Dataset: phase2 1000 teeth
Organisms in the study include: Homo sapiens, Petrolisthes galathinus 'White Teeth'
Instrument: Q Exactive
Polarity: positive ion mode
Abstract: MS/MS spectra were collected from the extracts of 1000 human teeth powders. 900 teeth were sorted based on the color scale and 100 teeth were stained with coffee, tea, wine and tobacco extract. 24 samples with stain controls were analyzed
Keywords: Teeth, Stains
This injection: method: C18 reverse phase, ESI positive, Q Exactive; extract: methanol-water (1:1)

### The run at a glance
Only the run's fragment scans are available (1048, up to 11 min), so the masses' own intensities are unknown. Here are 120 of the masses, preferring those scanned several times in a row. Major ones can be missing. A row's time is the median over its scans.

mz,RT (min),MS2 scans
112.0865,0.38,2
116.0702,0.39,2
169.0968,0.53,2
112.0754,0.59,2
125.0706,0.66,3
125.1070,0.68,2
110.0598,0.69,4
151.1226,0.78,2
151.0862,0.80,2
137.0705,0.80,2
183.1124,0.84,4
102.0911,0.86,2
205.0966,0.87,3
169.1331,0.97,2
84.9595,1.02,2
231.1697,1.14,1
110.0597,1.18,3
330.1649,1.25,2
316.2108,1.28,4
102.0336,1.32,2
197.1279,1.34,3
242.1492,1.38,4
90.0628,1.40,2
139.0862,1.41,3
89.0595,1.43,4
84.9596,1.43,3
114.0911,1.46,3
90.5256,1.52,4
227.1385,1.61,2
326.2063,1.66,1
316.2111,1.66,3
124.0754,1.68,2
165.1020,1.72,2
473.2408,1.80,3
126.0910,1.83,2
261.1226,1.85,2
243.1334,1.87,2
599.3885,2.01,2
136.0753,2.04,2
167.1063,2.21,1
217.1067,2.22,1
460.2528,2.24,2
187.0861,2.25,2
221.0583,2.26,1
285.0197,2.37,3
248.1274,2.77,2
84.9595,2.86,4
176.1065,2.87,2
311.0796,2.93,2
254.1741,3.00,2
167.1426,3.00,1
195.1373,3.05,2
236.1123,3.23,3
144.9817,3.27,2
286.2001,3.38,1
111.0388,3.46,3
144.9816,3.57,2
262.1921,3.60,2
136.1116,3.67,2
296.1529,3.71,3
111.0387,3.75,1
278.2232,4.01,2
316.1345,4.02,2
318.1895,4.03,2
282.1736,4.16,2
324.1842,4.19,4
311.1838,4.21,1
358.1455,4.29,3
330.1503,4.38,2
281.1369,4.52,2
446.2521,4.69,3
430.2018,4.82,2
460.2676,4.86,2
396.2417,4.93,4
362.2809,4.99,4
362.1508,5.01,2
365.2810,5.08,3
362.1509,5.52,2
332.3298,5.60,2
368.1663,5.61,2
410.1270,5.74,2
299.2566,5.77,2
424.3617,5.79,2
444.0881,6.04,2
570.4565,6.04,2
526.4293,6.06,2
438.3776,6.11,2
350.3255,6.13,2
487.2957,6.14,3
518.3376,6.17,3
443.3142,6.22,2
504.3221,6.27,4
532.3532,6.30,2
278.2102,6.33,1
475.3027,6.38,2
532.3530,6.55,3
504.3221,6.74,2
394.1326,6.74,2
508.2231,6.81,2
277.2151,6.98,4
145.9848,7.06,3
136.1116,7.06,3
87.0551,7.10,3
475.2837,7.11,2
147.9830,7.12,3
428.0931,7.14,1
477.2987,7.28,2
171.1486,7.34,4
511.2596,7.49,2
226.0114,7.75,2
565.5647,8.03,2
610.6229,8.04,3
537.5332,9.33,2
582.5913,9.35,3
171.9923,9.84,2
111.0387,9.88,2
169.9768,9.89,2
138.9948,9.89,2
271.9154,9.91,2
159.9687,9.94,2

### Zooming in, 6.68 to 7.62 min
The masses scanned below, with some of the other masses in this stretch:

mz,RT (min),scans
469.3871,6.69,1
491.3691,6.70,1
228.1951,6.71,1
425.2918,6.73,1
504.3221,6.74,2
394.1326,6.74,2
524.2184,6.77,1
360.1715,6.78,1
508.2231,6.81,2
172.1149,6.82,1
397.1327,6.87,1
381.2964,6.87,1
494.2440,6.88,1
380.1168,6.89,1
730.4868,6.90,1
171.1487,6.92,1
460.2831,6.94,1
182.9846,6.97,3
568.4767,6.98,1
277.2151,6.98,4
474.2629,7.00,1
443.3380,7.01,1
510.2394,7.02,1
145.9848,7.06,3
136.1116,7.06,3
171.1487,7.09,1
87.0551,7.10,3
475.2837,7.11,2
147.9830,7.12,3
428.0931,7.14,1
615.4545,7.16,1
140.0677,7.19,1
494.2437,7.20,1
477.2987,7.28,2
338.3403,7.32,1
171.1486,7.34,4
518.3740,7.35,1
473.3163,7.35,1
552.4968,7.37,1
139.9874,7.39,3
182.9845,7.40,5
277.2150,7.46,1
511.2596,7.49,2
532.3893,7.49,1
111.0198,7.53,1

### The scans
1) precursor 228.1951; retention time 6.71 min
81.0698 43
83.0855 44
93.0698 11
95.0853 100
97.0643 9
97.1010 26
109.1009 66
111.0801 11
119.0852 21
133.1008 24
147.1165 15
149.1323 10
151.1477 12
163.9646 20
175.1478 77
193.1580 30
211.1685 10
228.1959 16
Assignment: Ion formula C13H26NO2+; adduct and structure open. Estimated probability 1.00. Likely class: Fatty Acyls.
Peaks:
  m/z 228.1959 C13H26NO2+ precursor
  m/z 211.1685 C13H23O2+ (loss of NH3)
  m/z 193.1580 C13H21O+ (loss of H2O + NH3)
  m/z 175.1478 C13H19+ (loss of 2 H2O + NH3)
  m/z 151.1477 C11H19+ (loss of C2H7NO2)
  m/z 149.1323 C11H17+
  m/z 147.1165 C11H15+
  m/z 133.1008 C10H13+
  m/z 119.0852 C9H11+
  m/z 111.0801 C7H11O+
  m/z 109.1009 C8H13+
  m/z 97.1010 C7H13+
  m/z 97.0643 C6H9O+
  m/z 95.0853 C7H11+
  m/z 93.0698 C7H9+
  m/z 83.0855 C6H11+
  m/z 81.0698 C6H9+

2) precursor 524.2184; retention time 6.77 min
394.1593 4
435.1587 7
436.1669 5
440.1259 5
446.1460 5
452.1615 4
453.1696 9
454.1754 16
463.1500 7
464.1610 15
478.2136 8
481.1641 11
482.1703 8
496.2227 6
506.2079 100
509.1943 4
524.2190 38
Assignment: Neutral losses: H2O to 506.2079. Ranked ion formulas (unconfirmed): C28H31FN3O6+ 0.23; C31H30N3O5+ 0.18; C25H32F2N3O7+ 0.11. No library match.

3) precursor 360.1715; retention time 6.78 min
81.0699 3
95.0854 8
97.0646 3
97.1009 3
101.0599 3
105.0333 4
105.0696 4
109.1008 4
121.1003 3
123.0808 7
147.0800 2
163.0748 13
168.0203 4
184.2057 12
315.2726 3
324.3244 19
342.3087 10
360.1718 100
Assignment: Small ions: 123.0808 C8H11O+, 121.1003 C9H13+, 109.1008 C8H13+, 105.0696 C8H9+, 101.0599 C5H9O2+, 97.1009 C7H13+, 97.0646 C6H9O+, 95.0854 C7H11+, 81.0699 C6H9+. No formula scored well. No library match.

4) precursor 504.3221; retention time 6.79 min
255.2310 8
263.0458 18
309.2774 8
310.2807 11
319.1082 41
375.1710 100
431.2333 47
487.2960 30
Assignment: Tentatively CC(C)(C)c1cc2c(c(C(C)(C)C)c1)OP(=O)(O)Oc1c(cc(C(C)(C)C)cc1C(C)(C)C)C2 (C29H43O4P, [M+NH4]+). Estimated probability 0.63.
Possible structures for C29H43O4P [M+NH4]+ (probability):
  CC(C)(C)c1cc2c(c(C(C)(C)C)c1)OP(=O)(O)Oc1c(cc(C(C)(C)C)cc1C(C)(C)C)C2 (63%)
  other (37%)
Peaks:
  m/z 487.2960 C29H44O4P+ (loss of NH3)
  m/z 431.2333 C25H36O4P+ (loss of C4H11N)
  m/z 375.1710 C21H28O4P+
  m/z 319.1082 C17H20O4P+
  m/z 263.0458 C13H12O4P+

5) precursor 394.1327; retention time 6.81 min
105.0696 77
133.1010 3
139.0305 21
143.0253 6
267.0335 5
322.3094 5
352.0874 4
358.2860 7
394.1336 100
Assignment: Small ions: 105.0696 C8H9+. Ranked ion formulas (unconfirmed): C21H26Cl2NO2+ 0.24. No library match.

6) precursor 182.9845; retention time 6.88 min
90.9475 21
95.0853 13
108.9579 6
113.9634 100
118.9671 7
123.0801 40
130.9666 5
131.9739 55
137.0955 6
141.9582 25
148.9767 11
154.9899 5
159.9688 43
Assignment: Reads as inorganic or metal-containing ion. Estimated probability 0.80.

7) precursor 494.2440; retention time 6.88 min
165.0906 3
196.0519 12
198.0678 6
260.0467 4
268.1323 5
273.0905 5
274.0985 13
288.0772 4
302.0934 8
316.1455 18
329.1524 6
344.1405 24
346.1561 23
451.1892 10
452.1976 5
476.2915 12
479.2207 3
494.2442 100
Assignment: Neutral losses: C3H6 to 452.1976. Ranked ion formulas (unconfirmed): C29H37NO4P+ 0.24. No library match.

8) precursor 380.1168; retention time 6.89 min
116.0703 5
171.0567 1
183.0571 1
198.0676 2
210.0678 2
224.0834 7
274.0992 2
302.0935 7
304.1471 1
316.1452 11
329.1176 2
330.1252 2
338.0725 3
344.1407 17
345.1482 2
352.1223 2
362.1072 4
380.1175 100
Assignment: Neutral losses: H2O to 362.1072, CO to 352.1223, HCl to 344.1407. Ranked ion formulas (unconfirmed): C20H24Cl2NO2+ 0.55; C18H20ClFN3O3+ 0.45. If right, neutral C20H23Cl2NO2, [M+H]+. If C20H24Cl2NO2+: fragment formulas: 362.1072 C20H22Cl2NO+, 352.1223 C19H24Cl2NO+, 344.1407 C20H23ClNO2+, 330.1252 C19H21ClNO2+, 316.1452 C19H23ClNO+, 304.1471 C18H23ClNO+, 302.0935 C17H17ClNO2+, 274.0992 C16H17ClNO+, 224.0834 C12H15ClNO+, 210.0678 C11H13ClNO+, 198.0676 C10H13ClNO+, 183.0571 C10H12ClO+, 171.0567 C9H12ClO+, 116.0703 C5H10NO2+. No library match.

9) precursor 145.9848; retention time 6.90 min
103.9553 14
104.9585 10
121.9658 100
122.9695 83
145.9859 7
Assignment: Reads as inorganic or metal-containing ion. Estimated probability 0.80.

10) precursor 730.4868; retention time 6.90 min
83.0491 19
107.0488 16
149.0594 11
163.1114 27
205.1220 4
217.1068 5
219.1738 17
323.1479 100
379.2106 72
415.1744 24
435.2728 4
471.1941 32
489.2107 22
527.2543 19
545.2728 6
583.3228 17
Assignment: C42H68NO9+; most likely C42H64O9 as [M+NH4]+. No structure assigned. Estimated probability 0.91. Likely class: Benzene and substituted derivatives.
Possible structures for C42H64O9 [M+NH4]+ (probability):
  CCC(=O)OCC(CO)(COC(=O)CCc1cc(C(C)(C)C)c(O)c(C(C)(C)C)c1)COC(=O)CCc1cc(C(C)(C)C)c(O)c(C(C)(C)C)c1 (in silico) (12%)
  CC(C)(C)c1cc(CCC(=O)OCC(CO)(COCC2CO2)COC(=O)CCc2cc(C(C)(C)C)c(O)c(C(C)(C)C)c2)cc(C(C)(C)C)c1O (in silico) (8%)
  other (80%)
Peaks:
  m/z 545.2728 C30H41O9+
  m/z 489.2107 C26H33O9+
  m/z 435.2728 C25H39O6+
  m/z 415.1744 C23H27O7+
  m/z 379.2106 C21H31O6+
  m/z 323.1479 C17H23O6+
  m/z 219.1738 C15H23O+
  m/z 217.1068 C10H17O5+
  m/z 205.1220 C13H17O2+
  m/z 163.1114 C11H15O+
  m/z 149.0594 C9H9O2+
  m/z 107.0488 C7H7O+
  m/z 83.0491 C5H7O+

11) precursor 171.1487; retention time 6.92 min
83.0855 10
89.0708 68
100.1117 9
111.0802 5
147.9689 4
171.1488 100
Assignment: C9H19N2O+; most likely C9H18N2O as [M+H]+. No structure assigned. Estimated probability 0.96.
Possible structures for C9H18N2O [M+H]+ (probability):
  1-Cyclohexyl-3-ethylurea, CCNC(=O)NC1CCCCC1 (23%)
  2-amino-N-cyclohexylpropanamide, CC(N)C(=O)NC1CCCCC1 (7%)
  other (70%)
Peaks:
  m/z 171.1488 C9H19N2O+ precursor
  m/z 111.0802 C7H11O+ (loss of C2H8N2)
  m/z 100.1117 C6H14N+ (loss of C3H5NO)
  m/z 89.0708 C3H9N2O+ (loss of C6H10)
  m/z 83.0855 C6H11+ (loss of C3H8N2O)

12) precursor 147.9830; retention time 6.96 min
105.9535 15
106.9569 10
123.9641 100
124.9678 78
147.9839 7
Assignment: Reads as inorganic or metal-containing ion. Estimated probability 0.80.

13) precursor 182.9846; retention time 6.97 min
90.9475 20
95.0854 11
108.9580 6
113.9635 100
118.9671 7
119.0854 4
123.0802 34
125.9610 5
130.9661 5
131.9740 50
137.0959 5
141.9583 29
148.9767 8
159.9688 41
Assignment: Reads as inorganic or metal-containing ion. A better scan would help confirm this. Estimated probability 0.78.

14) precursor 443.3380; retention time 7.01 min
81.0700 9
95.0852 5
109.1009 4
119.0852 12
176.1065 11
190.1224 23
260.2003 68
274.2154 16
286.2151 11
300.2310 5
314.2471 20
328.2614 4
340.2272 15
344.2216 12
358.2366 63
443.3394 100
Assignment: Small ions: 119.0852 C9H11+, 109.1009 C8H13+, 95.0852 C7H11+, 81.0700 C6H9+. No formula scored well. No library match.

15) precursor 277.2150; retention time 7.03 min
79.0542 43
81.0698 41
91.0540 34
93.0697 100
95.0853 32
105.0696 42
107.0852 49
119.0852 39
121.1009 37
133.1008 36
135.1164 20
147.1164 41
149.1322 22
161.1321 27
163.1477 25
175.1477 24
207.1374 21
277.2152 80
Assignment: Ion formula C18H29O2+; adduct and structure open. Estimated probability 1.00.
Peaks:
  m/z 277.2152 C18H29O2+ precursor
  m/z 207.1374 C13H19O2+ (loss of C5H10)
  m/z 175.1477 C13H19+
  m/z 163.1477 C12H19+
  m/z 161.1321 C12H17+
  m/z 149.1322 C11H17+
  m/z 147.1164 C11H15+
  m/z 135.1164 C10H15+
  m/z 133.1008 C10H13+
  m/z 121.1009 C9H13+
  m/z 119.0852 C9H11+
  m/z 107.0852 C8H11+
  m/z 105.0696 C8H9+
  m/z 95.0853 C7H11+
  m/z 93.0697 C7H9+
  m/z 91.0540 C7H7+
  m/z 81.0698 C6H9+
  m/z 79.0542 C6H7+

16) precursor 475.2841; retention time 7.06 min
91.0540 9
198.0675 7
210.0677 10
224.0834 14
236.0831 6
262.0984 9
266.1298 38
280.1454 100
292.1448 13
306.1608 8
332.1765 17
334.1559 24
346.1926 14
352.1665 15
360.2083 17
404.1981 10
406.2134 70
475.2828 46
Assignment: Small ions: 91.0540 C7H7+. Ranked ion formulas (unconfirmed): C31H39O4+ 0.30. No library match.

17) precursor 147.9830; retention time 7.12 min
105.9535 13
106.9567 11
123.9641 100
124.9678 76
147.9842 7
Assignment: Reads as inorganic or metal-containing ion. Estimated probability 0.80.

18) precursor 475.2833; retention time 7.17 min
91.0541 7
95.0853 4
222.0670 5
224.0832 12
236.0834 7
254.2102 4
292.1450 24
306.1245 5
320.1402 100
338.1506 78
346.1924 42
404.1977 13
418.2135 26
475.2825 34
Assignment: Ranked ion formulas (unconfirmed): C31H39O4+ 0.65. If C31H39O4+: fragments: 95.0853 C7H11+, 91.0541 C7H7+. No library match.

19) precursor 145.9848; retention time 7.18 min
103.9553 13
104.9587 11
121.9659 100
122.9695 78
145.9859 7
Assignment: Reads as inorganic or metal-containing ion. Estimated probability 0.80.

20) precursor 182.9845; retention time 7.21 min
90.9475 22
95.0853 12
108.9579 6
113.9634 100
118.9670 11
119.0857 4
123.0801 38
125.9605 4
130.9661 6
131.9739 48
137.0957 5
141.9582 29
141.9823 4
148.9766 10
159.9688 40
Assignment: Reads as inorganic or metal-containing ion. Estimated probability 0.80.

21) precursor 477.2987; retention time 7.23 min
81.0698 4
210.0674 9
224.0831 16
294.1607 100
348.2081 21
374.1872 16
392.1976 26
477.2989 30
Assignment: Ranked ion formulas (unconfirmed): C31H41O4+ 0.74. If right, neutral C31H40O4, [M+H]+. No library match.

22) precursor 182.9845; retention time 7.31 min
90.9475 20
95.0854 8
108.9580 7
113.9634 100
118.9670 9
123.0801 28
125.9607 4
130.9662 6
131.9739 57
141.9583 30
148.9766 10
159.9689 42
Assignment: Likely iron adduct ion: FeC5H7N2O2+. A better scan would help confirm this. Estimated probability 0.89.

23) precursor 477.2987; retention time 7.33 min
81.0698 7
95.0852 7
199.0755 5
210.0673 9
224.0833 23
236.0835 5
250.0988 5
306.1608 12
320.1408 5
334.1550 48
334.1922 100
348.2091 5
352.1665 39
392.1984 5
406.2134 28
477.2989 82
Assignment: Ranked ion formulas (unconfirmed): C31H41O4+ 0.74. If right, neutral C31H40O4, [M+H]+. If C31H41O4+: peaks explained: 199.0755 C13H11O2+, 95.0852 C7H11+, 81.0698 C6H9+. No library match.

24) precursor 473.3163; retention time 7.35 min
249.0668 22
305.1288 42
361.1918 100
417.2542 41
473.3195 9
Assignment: C29H46O3P+; most likely C29H45O3P as [M+H]+. No structure assigned. Estimated probability 0.92.
Possible structures for C29H45O3P [M+H]+ (probability):
  CC(C)(C)c1ccc(OP(C)(=O)Oc2ccc(C(C)(C)C)cc2C(C)(C)C)c(C(C)(C)C)c1 (25%)
  bis(2,4-ditert-butylphenyl) methyl phosphite, COP(Oc1ccc(C(C)(C)C)cc1C(C)(C)C)Oc1ccc(C(C)(C)C)cc1C(C)(C)C (14%)
  Cc1cc(C(C)(C)C)c(OP(O)Oc2ccc(C(C)(C)C)cc2C(C)(C)C)c(C(C)(C)C)c1 (11%)
  other (50%)
Peaks:
  m/z 473.3195 C29H46O3P+ precursor
  m/z 417.2542 C25H38O3P+ (loss of C4H8)
  m/z 361.1918 C21H30O3P+
  m/z 305.1288 C17H22O3P+
  m/z 249.0668 C13H14O3P+

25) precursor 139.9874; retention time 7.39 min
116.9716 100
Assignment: Reads as inorganic or metal-containing ion. A better scan would help confirm this. Estimated probability 0.78.

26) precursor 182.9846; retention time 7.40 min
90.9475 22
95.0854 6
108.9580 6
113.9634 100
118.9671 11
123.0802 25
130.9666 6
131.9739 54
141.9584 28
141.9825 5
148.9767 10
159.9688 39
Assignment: Reads as inorganic or metal-containing ion. Estimated probability 0.80.

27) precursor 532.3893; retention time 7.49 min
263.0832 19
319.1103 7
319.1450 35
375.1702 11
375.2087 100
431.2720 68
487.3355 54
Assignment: Ion formula C32H55NO3P+; adduct and structure open. Estimated probability 0.98.
Peaks:
  m/z 431.2720 C26H40O3P+
  m/z 375.2087 C22H32O3P+
  m/z 319.1450 C18H24O3P+
  m/z 263.0832 C14H16O3P+

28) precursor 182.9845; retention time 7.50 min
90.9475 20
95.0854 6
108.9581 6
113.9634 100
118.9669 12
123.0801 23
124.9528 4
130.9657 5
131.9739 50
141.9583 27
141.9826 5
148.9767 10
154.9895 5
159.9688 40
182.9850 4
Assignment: Reads as inorganic or metal-containing ion. Estimated probability 0.80.

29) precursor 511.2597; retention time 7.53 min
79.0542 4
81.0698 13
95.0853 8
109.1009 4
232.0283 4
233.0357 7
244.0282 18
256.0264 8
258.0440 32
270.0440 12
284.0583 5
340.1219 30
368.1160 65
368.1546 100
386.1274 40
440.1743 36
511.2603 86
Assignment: Small ions: 95.0853 C7H11+, 81.0698 C6H9+. No formula scored well. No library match.

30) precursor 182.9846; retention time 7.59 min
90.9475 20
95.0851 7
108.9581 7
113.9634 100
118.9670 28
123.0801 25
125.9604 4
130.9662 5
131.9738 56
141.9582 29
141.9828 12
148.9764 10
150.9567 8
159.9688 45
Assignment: Reads as inorganic or metal-containing ion. Estimated probability 0.80.

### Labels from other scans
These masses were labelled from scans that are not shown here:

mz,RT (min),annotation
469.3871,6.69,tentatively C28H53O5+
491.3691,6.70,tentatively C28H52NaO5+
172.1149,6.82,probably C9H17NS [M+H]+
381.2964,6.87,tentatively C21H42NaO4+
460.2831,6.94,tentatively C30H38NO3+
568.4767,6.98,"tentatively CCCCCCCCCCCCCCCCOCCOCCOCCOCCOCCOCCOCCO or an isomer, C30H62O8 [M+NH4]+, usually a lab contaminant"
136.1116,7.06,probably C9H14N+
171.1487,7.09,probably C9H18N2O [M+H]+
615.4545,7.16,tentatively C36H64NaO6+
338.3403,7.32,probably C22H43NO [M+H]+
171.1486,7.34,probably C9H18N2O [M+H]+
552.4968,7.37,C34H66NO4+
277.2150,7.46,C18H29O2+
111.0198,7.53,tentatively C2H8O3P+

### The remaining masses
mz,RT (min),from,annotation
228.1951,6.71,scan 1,C13H26NO2+
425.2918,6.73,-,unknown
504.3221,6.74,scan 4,"tentatively CC(C)(C)c1cc2c(c(C(C)(C)C)c1)OP(=O)(O)Oc1c(cc(C(C)(C)C)cc1C(C)(C)C)C2, C29H43O4P [M+NH4]+, usually a lab contaminant"
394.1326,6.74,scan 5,unknown
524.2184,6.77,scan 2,unknown
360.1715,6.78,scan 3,unknown
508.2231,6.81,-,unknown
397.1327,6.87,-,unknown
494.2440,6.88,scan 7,unknown
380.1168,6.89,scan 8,unknown
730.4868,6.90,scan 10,probably C42H64O9 [M+NH4]+
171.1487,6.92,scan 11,probably C9H18N2O [M+H]+
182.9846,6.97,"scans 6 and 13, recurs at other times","probably an inorganic or metal-containing ion (perhaps background, or a peak's tail)"
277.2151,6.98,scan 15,C18H29O2+
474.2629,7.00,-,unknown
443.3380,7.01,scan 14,unknown
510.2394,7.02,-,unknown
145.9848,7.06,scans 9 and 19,probably an inorganic or metal-containing ion
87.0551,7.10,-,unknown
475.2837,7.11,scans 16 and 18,unknown
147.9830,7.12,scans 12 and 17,probably an inorganic or metal-containing ion
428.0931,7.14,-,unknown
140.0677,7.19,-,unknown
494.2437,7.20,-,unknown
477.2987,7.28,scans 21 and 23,unknown
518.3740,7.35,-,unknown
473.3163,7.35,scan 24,probably C29H45O3P [M+H]+
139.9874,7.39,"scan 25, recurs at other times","probably an inorganic or metal-containing ion (perhaps background, or a peak's tail)"
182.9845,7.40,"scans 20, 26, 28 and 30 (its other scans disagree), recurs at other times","probably an inorganic or metal-containing ion (perhaps background, or a peak's tail)"
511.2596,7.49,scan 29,unknown
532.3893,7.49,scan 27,C32H55NO3P+